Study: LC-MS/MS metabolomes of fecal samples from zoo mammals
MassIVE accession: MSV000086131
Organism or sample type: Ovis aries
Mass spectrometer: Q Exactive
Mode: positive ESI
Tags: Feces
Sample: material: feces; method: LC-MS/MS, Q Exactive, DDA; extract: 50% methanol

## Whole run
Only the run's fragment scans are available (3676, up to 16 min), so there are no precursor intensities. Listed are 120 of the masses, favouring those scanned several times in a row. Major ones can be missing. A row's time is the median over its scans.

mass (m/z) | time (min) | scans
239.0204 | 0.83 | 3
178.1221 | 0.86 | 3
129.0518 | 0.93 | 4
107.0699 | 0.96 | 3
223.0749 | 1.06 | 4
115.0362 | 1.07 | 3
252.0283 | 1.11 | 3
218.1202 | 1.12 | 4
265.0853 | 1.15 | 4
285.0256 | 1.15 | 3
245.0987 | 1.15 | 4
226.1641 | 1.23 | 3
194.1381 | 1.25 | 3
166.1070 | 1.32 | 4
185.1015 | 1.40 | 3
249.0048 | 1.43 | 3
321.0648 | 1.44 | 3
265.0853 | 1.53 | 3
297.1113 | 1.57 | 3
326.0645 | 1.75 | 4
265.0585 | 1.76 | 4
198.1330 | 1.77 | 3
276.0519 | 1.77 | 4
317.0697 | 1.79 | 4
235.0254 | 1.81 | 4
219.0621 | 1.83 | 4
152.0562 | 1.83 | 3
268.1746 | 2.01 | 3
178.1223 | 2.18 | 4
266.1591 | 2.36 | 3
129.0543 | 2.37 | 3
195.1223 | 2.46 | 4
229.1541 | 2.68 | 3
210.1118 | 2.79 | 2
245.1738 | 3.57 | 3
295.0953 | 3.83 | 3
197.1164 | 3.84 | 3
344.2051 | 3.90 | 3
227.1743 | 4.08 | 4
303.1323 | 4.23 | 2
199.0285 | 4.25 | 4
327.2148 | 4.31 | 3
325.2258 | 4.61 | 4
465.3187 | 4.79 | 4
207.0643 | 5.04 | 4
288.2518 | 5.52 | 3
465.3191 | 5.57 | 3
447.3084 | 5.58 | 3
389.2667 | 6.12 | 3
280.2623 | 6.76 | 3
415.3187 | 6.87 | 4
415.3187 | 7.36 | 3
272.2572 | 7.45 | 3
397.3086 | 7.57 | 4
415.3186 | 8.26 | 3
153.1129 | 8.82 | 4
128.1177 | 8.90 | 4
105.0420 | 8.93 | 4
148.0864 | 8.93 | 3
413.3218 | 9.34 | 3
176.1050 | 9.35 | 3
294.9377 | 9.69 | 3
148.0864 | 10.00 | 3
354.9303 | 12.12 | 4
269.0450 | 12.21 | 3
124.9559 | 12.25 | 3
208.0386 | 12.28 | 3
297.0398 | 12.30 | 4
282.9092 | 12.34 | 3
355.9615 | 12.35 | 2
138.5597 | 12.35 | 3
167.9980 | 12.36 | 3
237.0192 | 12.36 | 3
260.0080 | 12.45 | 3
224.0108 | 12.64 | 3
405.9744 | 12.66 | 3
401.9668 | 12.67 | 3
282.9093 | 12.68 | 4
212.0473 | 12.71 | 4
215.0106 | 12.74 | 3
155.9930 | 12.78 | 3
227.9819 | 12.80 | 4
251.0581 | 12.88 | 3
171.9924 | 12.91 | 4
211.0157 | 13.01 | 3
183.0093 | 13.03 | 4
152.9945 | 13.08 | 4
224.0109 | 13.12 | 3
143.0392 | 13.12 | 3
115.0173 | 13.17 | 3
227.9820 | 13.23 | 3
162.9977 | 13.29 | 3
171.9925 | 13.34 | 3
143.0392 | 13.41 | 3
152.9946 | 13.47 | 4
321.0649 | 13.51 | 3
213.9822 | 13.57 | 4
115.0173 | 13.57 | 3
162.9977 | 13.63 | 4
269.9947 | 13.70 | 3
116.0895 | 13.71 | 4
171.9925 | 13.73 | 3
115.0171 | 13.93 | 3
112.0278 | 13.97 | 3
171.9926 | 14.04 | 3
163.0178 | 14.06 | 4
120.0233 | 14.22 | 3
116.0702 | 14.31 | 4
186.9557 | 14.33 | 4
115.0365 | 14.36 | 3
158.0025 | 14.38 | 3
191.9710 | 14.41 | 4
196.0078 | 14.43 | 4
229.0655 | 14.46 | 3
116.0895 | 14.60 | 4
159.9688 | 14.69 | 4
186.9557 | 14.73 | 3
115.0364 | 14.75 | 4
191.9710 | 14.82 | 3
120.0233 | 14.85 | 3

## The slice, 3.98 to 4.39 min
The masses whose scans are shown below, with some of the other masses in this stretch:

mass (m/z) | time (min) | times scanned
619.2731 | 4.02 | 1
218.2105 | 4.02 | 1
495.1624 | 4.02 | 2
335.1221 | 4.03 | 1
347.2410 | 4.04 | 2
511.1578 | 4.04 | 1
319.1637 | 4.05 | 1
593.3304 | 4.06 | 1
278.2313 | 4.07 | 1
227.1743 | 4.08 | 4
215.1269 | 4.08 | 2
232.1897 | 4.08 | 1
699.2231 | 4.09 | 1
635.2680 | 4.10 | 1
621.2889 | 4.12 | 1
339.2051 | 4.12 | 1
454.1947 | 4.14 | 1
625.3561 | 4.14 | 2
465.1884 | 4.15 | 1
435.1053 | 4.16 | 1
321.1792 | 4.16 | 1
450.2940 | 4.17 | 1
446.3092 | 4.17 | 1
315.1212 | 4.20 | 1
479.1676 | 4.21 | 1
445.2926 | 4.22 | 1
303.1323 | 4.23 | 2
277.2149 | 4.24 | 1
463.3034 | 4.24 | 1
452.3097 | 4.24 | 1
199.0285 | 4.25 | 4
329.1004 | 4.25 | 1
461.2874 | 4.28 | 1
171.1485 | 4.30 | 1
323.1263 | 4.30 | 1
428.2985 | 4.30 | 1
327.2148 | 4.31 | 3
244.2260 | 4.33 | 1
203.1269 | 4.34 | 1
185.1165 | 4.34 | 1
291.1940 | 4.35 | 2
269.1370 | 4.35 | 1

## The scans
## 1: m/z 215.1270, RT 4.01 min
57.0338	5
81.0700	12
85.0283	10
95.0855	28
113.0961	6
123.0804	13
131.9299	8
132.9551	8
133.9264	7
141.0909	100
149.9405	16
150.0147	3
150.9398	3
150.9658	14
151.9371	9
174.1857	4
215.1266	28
C11H19O4+; most likely C11H18O4 as [M+H]+. No structure assigned.
Peak formulas, by exact mass:
- 57.0338 C3H5O+
- 81.0700 C6H9+
- 85.0283 C4H5O2+
- 95.0855 C7H11+
- 113.0961 C7H13O+
- 123.0804 C8H11O+
- 141.0909 C8H13O2+
- 215.1266 precursor

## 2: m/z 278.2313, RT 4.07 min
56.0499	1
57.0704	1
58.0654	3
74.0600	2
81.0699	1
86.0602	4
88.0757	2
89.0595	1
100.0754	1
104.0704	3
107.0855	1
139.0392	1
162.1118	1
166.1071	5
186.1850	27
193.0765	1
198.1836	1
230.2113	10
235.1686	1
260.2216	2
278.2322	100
The ion is C14H32NO4+. Class: Organonitrogen compounds.
Peak formulas, by exact mass:
- 58.0654 C3H8N+
- 74.0600 C3H8NO+
- 86.0602 C4H8NO+
- 88.0757 C4H10NO+
- 104.0704 C4H10NO2+
- 166.1071 C6H16NO4+
- 186.1850 C11H24NO+
- 230.2113 C13H28NO2+
- 260.2216 C14H30NO3+
- 278.2322 precursor

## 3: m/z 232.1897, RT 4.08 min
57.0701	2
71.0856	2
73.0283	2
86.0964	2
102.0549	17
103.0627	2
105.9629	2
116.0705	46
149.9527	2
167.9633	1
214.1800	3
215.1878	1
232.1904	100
The ion is C12H26NO3+.
Peak formulas, by exact mass:
- 71.0856 C5H11+
- 73.0283 C3H5O2+
- 102.0549 C4H8NO2+
- 116.0705 C5H10NO2+
- 214.1800 C12H24NO2+
- 232.1904 precursor

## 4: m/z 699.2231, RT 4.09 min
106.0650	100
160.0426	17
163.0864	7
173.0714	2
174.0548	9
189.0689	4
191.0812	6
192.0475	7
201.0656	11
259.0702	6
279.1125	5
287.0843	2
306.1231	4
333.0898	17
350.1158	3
The ion is C32H39N6O8S2+. Class: Peptidomimetics.
Peak formulas, by exact mass:
- 106.0650 C7H8N+
- 160.0426 C6H10NO2S+
- 163.0864 C9H11N2O+
- 174.0548 C10H8NO2+
- 191.0812 C10H11N2O2+
- 192.0475 C10H10NOS+

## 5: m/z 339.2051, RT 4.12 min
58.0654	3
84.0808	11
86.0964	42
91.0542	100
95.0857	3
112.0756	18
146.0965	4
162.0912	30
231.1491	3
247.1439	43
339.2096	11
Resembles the [M]+ spectrum of Denatonium (CC[N+](CC)(CC(=O)Nc1c(C)cccc1C)Cc1ccccc1, m/z 325.2274); the precursor differs by +O -H2. Ion formula C21H27N2O2+. Suggests CH2 oxidized to a carbonyl. The scaffold is a hypothesis.
Peak formulas, by exact mass:
- 58.0654 C3H8N+
- 84.0808 C5H10N+
- 86.0964 C5H12N+
- 91.0542 C7H7+
- 112.0756 C6H10NO+
- 162.0912 C10H12NO+
- 247.1439 C14H19N2O2+
- 339.2096 precursor

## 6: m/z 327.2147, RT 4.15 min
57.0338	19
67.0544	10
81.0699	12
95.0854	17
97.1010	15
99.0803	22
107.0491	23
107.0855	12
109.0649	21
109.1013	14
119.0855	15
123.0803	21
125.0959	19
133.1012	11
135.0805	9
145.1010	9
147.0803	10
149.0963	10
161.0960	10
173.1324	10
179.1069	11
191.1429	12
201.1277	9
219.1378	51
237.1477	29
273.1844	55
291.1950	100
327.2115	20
C18H31O5+; most likely C18H30O5 as [M+H]+. No structure assigned.
Peak formulas, by exact mass:
- 57.0338 C3H5O+
- 67.0544 C5H7+
- 81.0699 C6H9+
- 95.0854 C7H11+
- 97.1010 C7H13+
- 99.0803 C6H11O+
- 107.0491 C7H7O+
- 107.0855 C8H11+
- 109.0649 C7H9O+
- 109.1013 C8H13+
- 119.0855 C9H11+
- 123.0803 C8H11O+
- 125.0959 C8H13O+
- 133.1012 C10H13+
- 135.0805 C9H11O+
- 145.1010 C11H13+
- 147.0803 C10H11O+
- 149.0963 C10H13O+
- 161.0960 C11H13O+
- 173.1324 C13H17+
- 179.1069 C11H15O2+
- 191.1429 C13H19O+
- 237.1477 C14H21O3+
- 273.1844 C18H25O2+
- 291.1950 C18H27O3+

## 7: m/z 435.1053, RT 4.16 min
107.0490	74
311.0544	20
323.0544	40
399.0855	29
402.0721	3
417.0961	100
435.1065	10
The ion is C24H19O8+.
Peak formulas, by exact mass:
- 107.0490 C7H7O+
- 311.0544 C17H11O6+
- 323.0544 C18H11O6+
- 399.0855 C24H15O6+
- 417.0961 C24H17O7+
- 435.1065 precursor

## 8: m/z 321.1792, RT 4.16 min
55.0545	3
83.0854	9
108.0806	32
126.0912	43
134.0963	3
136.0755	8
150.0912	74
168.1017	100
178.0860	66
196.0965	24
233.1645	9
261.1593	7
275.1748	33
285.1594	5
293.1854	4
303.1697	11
C17H25N2O4+; most likely C17H24N2O4 as [M+H]+. No structure assigned.
Peak formulas, by exact mass:
- 83.0854 C6H11+
- 108.0806 C7H10N+
- 126.0912 C7H12NO+
- 136.0755 C8H10NO+
- 150.0912 C9H12NO+
- 168.1017 C9H14NO2+
- 178.0860 C10H12NO2+
- 196.0965 C10H14NO3+
- 233.1645 C14H21N2O+
- 261.1593 C15H21N2O2+
- 275.1748 C16H23N2O2+
- 285.1594 C17H21N2O2+
- 303.1697 C17H23N2O3+

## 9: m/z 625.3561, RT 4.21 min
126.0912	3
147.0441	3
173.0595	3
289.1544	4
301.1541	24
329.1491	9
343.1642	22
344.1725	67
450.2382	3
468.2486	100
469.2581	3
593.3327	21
C34H49N4O7+; most likely C34H48N4O7 as [M+H]+. No structure assigned. Class: Tetrapyrroles and derivatives.
Peak formulas, by exact mass:
- 289.1544 C16H21N2O3+
- 301.1541 C17H21N2O3+
- 329.1491 C18H21N2O4+
- 343.1642 C19H23N2O4+
- 344.1725 C19H24N2O4+•
- 468.2486 C26H34N3O5+
- 593.3327 C33H45N4O6+

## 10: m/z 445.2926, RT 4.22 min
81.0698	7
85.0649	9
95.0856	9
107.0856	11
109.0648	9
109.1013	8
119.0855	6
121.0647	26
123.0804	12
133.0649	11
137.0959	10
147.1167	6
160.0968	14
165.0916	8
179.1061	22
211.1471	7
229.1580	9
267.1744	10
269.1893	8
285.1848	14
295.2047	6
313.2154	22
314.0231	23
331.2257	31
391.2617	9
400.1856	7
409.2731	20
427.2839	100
The ion is C27H41O5+. Class: Steroids and steroid derivatives.
Peak formulas, by exact mass:
- 81.0698 C6H9+
- 85.0649 C5H9O+
- 95.0856 C7H11+
- 107.0856 C8H11+
- 109.0648 C7H9O+
- 109.1013 C8H13+
- 119.0855 C9H11+
- 121.0647 C8H9O+
- 123.0804 C8H11O+
- 133.0649 C9H9O+
- 137.0959 C9H13O+
- 147.1167 C11H15+
- 165.0916 C10H13O2+
- 179.1061 C11H15O2+
- 211.1471 C16H19+
- 229.1580 C16H21O+
- 267.1744 C19H23O+
- 269.1893 C19H25O+
- 285.1848 C19H25O2+
- 295.2047 C21H27O+
- 313.2154 C21H29O2+
- 331.2257 C21H31O3+
- 391.2617 C27H35O2+
- 409.2731 C27H37O3+
- 427.2839 C27H39O4+

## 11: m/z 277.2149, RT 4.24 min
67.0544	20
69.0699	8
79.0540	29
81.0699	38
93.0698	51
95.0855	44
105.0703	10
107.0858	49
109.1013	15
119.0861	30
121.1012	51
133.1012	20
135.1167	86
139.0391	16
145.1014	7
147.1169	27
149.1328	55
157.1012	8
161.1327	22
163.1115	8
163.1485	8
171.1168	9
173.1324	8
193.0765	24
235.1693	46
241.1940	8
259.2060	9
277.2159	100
The ion is C18H29O2+.
Peak formulas, by exact mass:
- 67.0544 C5H7+
- 69.0699 C5H9+
- 79.0540 C6H7+
- 81.0699 C6H9+
- 93.0698 C7H9+
- 95.0855 C7H11+
- 105.0703 C8H9+
- 107.0858 C8H11+
- 109.1013 C8H13+
- 119.0861 C9H11+
- 121.1012 C9H13+
- 133.1012 C10H13+
- 135.1167 C10H15+
- 145.1014 C11H13+
- 147.1169 C11H15+
- 149.1328 C11H17+
- 161.1327 C12H17+
- 163.1115 C11H15O+
- 163.1485 C12H19+
- 173.1324 C13H17+
- 235.1693 C15H23O2+
- 241.1940 C18H25+
- 259.2060 C18H27O+
- 277.2159 precursor

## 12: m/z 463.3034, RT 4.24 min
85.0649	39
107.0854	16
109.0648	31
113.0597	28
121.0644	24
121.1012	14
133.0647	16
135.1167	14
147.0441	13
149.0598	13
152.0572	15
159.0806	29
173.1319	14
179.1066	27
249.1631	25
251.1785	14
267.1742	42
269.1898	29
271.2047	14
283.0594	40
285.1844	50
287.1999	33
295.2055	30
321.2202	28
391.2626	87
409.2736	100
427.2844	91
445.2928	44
The ion is C27H43O6+. Class: Steroids and steroid derivatives.
Peak formulas, by exact mass:
- 85.0649 C5H9O+
- 107.0854 C8H11+
- 109.0648 C7H9O+
- 113.0597 C6H9O2+
- 121.0644 C8H9O+
- 121.1012 C9H13+
- 133.0647 C9H9O+
- 135.1167 C10H15+
- 147.0441 C9H7O2+
- 149.0598 C9H9O2+
- 159.0806 C11H11O+
- 173.1319 C13H17+
- 179.1066 C11H15O2+
- 249.1631 C19H21+
- 251.1785 C19H23+
- 269.1898 C19H25O+
- 271.2047 C19H27O+
- 285.1844 C19H25O2+
- 287.1999 C19H27O2+
- 391.2626 C27H35O2+
- 409.2736 C27H37O3+
- 427.2844 C27H39O4+
- 445.2928 C27H41O5+

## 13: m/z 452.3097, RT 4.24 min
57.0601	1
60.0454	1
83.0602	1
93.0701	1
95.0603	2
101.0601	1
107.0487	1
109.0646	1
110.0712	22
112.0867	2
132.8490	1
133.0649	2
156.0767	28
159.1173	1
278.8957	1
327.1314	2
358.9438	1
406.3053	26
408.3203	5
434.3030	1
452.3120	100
C24H42N3O5+; most likely C24H41N3O5 as [M+H]+. No structure assigned. Class: Carboxylic acids and derivatives.
Possible structures for C24H41N3O5 [M+H]+ (probability):
- O=C(O)CCCCCCCCCCCCCCCCC(=O)NC(Cc1cnc[nH]1)C(=O)O (in silico) (0.12)
- O=C(CCCCCCCC1OC1CCCCCCCCO)NC(Cc1cnc[nH]1)C(=O)O (in silico) (0.04)
- not listed (0.84)
Peak formulas, by exact mass:
- 83.0602 C4H7N2+
- 93.0701 C7H9+
- 95.0603 C5H7N2+
- 107.0487 C7H7O+
- 110.0712 C5H8N3+
- 112.0867 C5H10N3+
- 133.0649 C9H9O+
- 156.0767 C6H10N3O2+
- 159.1173 C12H15+
- 406.3053 C23H40N3O3+
- 408.3203 C23H42N3O3+
- 452.3120 precursor

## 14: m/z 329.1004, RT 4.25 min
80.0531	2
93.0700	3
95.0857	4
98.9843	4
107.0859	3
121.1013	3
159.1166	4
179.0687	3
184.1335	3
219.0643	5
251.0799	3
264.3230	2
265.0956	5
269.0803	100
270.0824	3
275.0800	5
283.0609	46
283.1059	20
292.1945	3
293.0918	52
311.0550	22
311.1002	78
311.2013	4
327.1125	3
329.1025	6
Best ion formula, uncertain: C18H17O6+.

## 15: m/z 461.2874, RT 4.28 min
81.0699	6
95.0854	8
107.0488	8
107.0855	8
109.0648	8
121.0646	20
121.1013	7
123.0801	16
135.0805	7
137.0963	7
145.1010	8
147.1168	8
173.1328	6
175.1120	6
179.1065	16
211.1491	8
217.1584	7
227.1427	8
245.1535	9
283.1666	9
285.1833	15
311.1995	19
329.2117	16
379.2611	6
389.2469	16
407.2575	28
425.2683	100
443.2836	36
The ion is C27H41O6+.
Peak formulas, by exact mass:
- 81.0699 C6H9+
- 95.0854 C7H11+
- 107.0488 C7H7O+
- 107.0855 C8H11+
- 109.0648 C7H9O+
- 121.0646 C8H9O+
- 121.1013 C9H13+
- 123.0801 C8H11O+
- 135.0805 C9H11O+
- 137.0963 C9H13O+
- 145.1010 C11H13+
- 147.1168 C11H15+
- 173.1328 C13H17+
- 175.1120 C12H15O+
- 179.1065 C11H15O2+
- 217.1584 C15H21O+
- 227.1427 C16H19O+
- 245.1535 C16H21O2+
- 311.1995 C21H27O2+
- 329.2117 C21H29O3+
- 389.2469 C27H33O2+
- 407.2575 C27H35O3+
- 425.2683 C27H37O4+

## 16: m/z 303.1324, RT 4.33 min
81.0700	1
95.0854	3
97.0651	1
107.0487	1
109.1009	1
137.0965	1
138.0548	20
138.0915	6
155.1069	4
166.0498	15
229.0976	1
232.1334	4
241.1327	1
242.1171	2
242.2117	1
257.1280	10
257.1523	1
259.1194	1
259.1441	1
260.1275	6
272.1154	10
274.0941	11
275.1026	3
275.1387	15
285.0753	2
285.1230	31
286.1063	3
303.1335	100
C16H19N2O4+; most likely C16H18N2O4 as [M+H]+. No structure assigned.
Peak formulas, by exact mass:
- 95.0854 C7H11+
- 107.0487 C7H7O+
- 137.0965 C9H13O+
- 138.0548 C7H8NO2+
- 138.0915 C8H12NO+
- 155.1069 C9H15O2+
- 166.0498 C8H8NO3+
- 232.1334 C14H18NO2+
- 242.1171 C15H16NO2+
- 257.1280 C15H17N2O2+
- 260.1275 C15H18NO3+
- 272.1154 C15H16N2O3+•
- 274.0941 C14H14N2O4+•
- 275.1026 C14H15N2O4+
- 275.1387 C15H19N2O3+
- 285.1230 C16H17N2O3+
- 286.1063 C16H16NO4+
- 303.1335 precursor

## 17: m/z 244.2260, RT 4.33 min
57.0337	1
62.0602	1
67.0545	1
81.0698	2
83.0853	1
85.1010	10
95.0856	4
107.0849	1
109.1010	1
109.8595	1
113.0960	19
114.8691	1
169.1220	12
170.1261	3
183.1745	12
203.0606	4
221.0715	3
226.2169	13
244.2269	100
C14H30NO2+; most likely C14H29NO2 as [M+H]+. No structure assigned.
Possible structures for C14H29NO2 [M+H]+ (probability):
- CCCCCCC(=O)CCCCCNCCO (in silico) (0.12)
- not listed (0.88)
Peak formulas, by exact mass:
- 62.0602 C2H8NO+
- 67.0545 C5H7+
- 81.0698 C6H9+
- 83.0853 C6H11+
- 85.1010 C6H13+
- 95.0856 C7H11+
- 109.1010 C8H13+
- 113.0960 C7H13O+
- 183.1745 C12H23O+
- 226.2169 C14H28NO+
- 244.2269 precursor

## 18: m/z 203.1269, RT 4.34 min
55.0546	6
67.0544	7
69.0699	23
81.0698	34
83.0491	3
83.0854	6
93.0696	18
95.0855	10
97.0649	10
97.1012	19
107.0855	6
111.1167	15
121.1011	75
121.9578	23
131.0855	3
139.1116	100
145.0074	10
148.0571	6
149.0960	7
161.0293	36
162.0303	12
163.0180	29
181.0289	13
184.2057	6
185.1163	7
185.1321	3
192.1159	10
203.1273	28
C10H19O4+; most likely C10H18O4 as [M+H]+. No structure assigned. Class: Fatty Acyls.
Possible structures for C10H18O4 [M+H]+ (probability):
- Sebacic acid, O=C(O)CCCCCCCCC(=O)O (0.49)
- not listed (0.51)
Peak formulas, by exact mass:
- 55.0546 C4H7+
- 67.0544 C5H7+
- 69.0699 C5H9+
- 81.0698 C6H9+
- 83.0854 C6H11+
- 93.0696 C7H9+
- 95.0855 C7H11+
- 97.0649 C6H9O+
- 97.1012 C7H13+
- 107.0855 C8H11+
- 111.1167 C8H15+
- 121.1011 C9H13+
- 139.1116 C9H15O+
- 149.0960 C10H13O+
- 185.1163 C10H17O3+
- 203.1273 precursor

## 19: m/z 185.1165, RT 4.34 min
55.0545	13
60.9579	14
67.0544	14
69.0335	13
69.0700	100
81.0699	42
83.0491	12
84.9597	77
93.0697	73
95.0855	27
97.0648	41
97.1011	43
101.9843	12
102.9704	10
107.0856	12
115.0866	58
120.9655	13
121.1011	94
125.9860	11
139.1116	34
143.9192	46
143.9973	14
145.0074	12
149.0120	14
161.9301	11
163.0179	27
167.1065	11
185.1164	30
Elutes with scan 18, and the two masses fit one molecule, C10H18O4, as [M+H]+ there and [M+H-H2O]+ here. The ion is then C10H17O3+.
Possible structures for C10H18O4 [M+H-H2O]+ (probability):
- Sebacic acid, O=C(O)CCCCCCCCC(=O)O (0.36)
- not listed (0.64)
Peak formulas, by exact mass:
- 55.0545 C4H7+
- 67.0544 C5H7+
- 69.0335 C4H5O+
- 69.0700 C5H9+
- 81.0699 C6H9+
- 83.0491 C5H7O+
- 93.0697 C7H9+
- 95.0855 C7H11+
- 97.0648 C6H9O+
- 97.1011 C7H13+
- 107.0856 C8H11+
- 121.1011 C9H13+
- 139.1116 C9H15O+
- 167.1065 C10H15O2+
- 185.1164 precursor

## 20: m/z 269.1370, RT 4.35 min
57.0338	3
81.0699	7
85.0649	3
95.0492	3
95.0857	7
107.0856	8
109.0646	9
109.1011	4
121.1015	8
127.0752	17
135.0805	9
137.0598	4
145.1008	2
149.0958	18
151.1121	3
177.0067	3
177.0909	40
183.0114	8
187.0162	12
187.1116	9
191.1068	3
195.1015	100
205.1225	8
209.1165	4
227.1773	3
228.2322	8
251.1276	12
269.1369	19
The ion is C14H21O5+.
Peak formulas, by exact mass:
- 81.0699 C6H9+
- 95.0857 C7H11+
- 107.0856 C8H11+
- 109.0646 C7H9O+
- 121.1015 C9H13+
- 127.0752 C7H11O2+
- 135.0805 C9H11O+
- 137.0598 C8H9O2+
- 149.0958 C10H13O+
- 177.0909 C11H13O2+
- 187.1116 C13H15O+
- 195.1015 C11H15O3+
- 205.1225 C13H17O2+
- 251.1276 C14H19O4+
- 269.1369 precursor

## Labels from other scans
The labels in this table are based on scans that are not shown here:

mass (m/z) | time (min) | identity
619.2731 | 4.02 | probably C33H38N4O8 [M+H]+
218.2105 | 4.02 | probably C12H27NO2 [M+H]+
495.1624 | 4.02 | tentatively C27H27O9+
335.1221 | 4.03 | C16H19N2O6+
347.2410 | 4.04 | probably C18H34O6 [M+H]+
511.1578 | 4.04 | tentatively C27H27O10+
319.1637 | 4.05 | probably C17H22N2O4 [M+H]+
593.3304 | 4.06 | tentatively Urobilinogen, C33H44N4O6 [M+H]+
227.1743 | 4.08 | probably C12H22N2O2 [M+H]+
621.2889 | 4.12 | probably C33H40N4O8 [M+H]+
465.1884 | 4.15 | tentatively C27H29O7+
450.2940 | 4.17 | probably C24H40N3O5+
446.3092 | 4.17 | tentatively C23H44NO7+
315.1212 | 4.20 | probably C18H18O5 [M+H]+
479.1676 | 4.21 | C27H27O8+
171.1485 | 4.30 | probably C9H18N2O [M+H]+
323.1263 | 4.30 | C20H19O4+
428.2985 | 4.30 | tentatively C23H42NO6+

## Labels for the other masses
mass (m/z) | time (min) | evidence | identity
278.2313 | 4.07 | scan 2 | C14H32NO4+
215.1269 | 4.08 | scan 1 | probably C11H18O4 [M+H]+
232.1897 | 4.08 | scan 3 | C12H26NO3+
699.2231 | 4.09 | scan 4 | C32H39N6O8S2+
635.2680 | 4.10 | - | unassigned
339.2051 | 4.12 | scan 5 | C21H27N2O2+
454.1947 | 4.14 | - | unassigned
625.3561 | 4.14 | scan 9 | probably C34H48N4O7 [M+H]+
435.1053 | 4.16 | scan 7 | C24H19O8+
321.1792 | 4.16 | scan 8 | probably C17H24N2O4 [M+H]+
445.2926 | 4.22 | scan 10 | C27H41O5+
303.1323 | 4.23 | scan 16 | probably C16H18N2O4 [M+H]+
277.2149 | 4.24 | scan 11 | C18H29O2+
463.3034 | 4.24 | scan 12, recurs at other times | C27H43O6+ (perhaps background, or a peak's tail)
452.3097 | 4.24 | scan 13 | probably C24H41N3O5 [M+H]+
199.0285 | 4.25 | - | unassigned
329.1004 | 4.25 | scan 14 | tentatively C18H17O6+
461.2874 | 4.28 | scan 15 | C27H41O6+
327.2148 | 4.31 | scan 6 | probably C18H30O5 [M+H]+
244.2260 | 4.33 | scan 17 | probably C14H29NO2 [M+H]+
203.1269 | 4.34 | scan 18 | probably C10H18O4 [M+H]+
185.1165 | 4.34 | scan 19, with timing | probably [M+H-H2O]+ of the molecule that gives 203.1269 (C10H18O4)
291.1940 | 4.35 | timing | probably [M+H-2H2O]+ of the molecule that gives 327.2148 (C18H30O5)
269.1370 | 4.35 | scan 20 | C14H21O5+

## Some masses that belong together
- At 4.31 min, 2 masses probably come from one molecule, C18H30O5: 327.2148 [M+H]+ and 291.1940 [M+H-2H2O]+.
- At 4.34 min, 2 masses probably come from one molecule, C10H18O4: 203.1269 [M+H]+ and 185.1165 [M+H-H2O]+.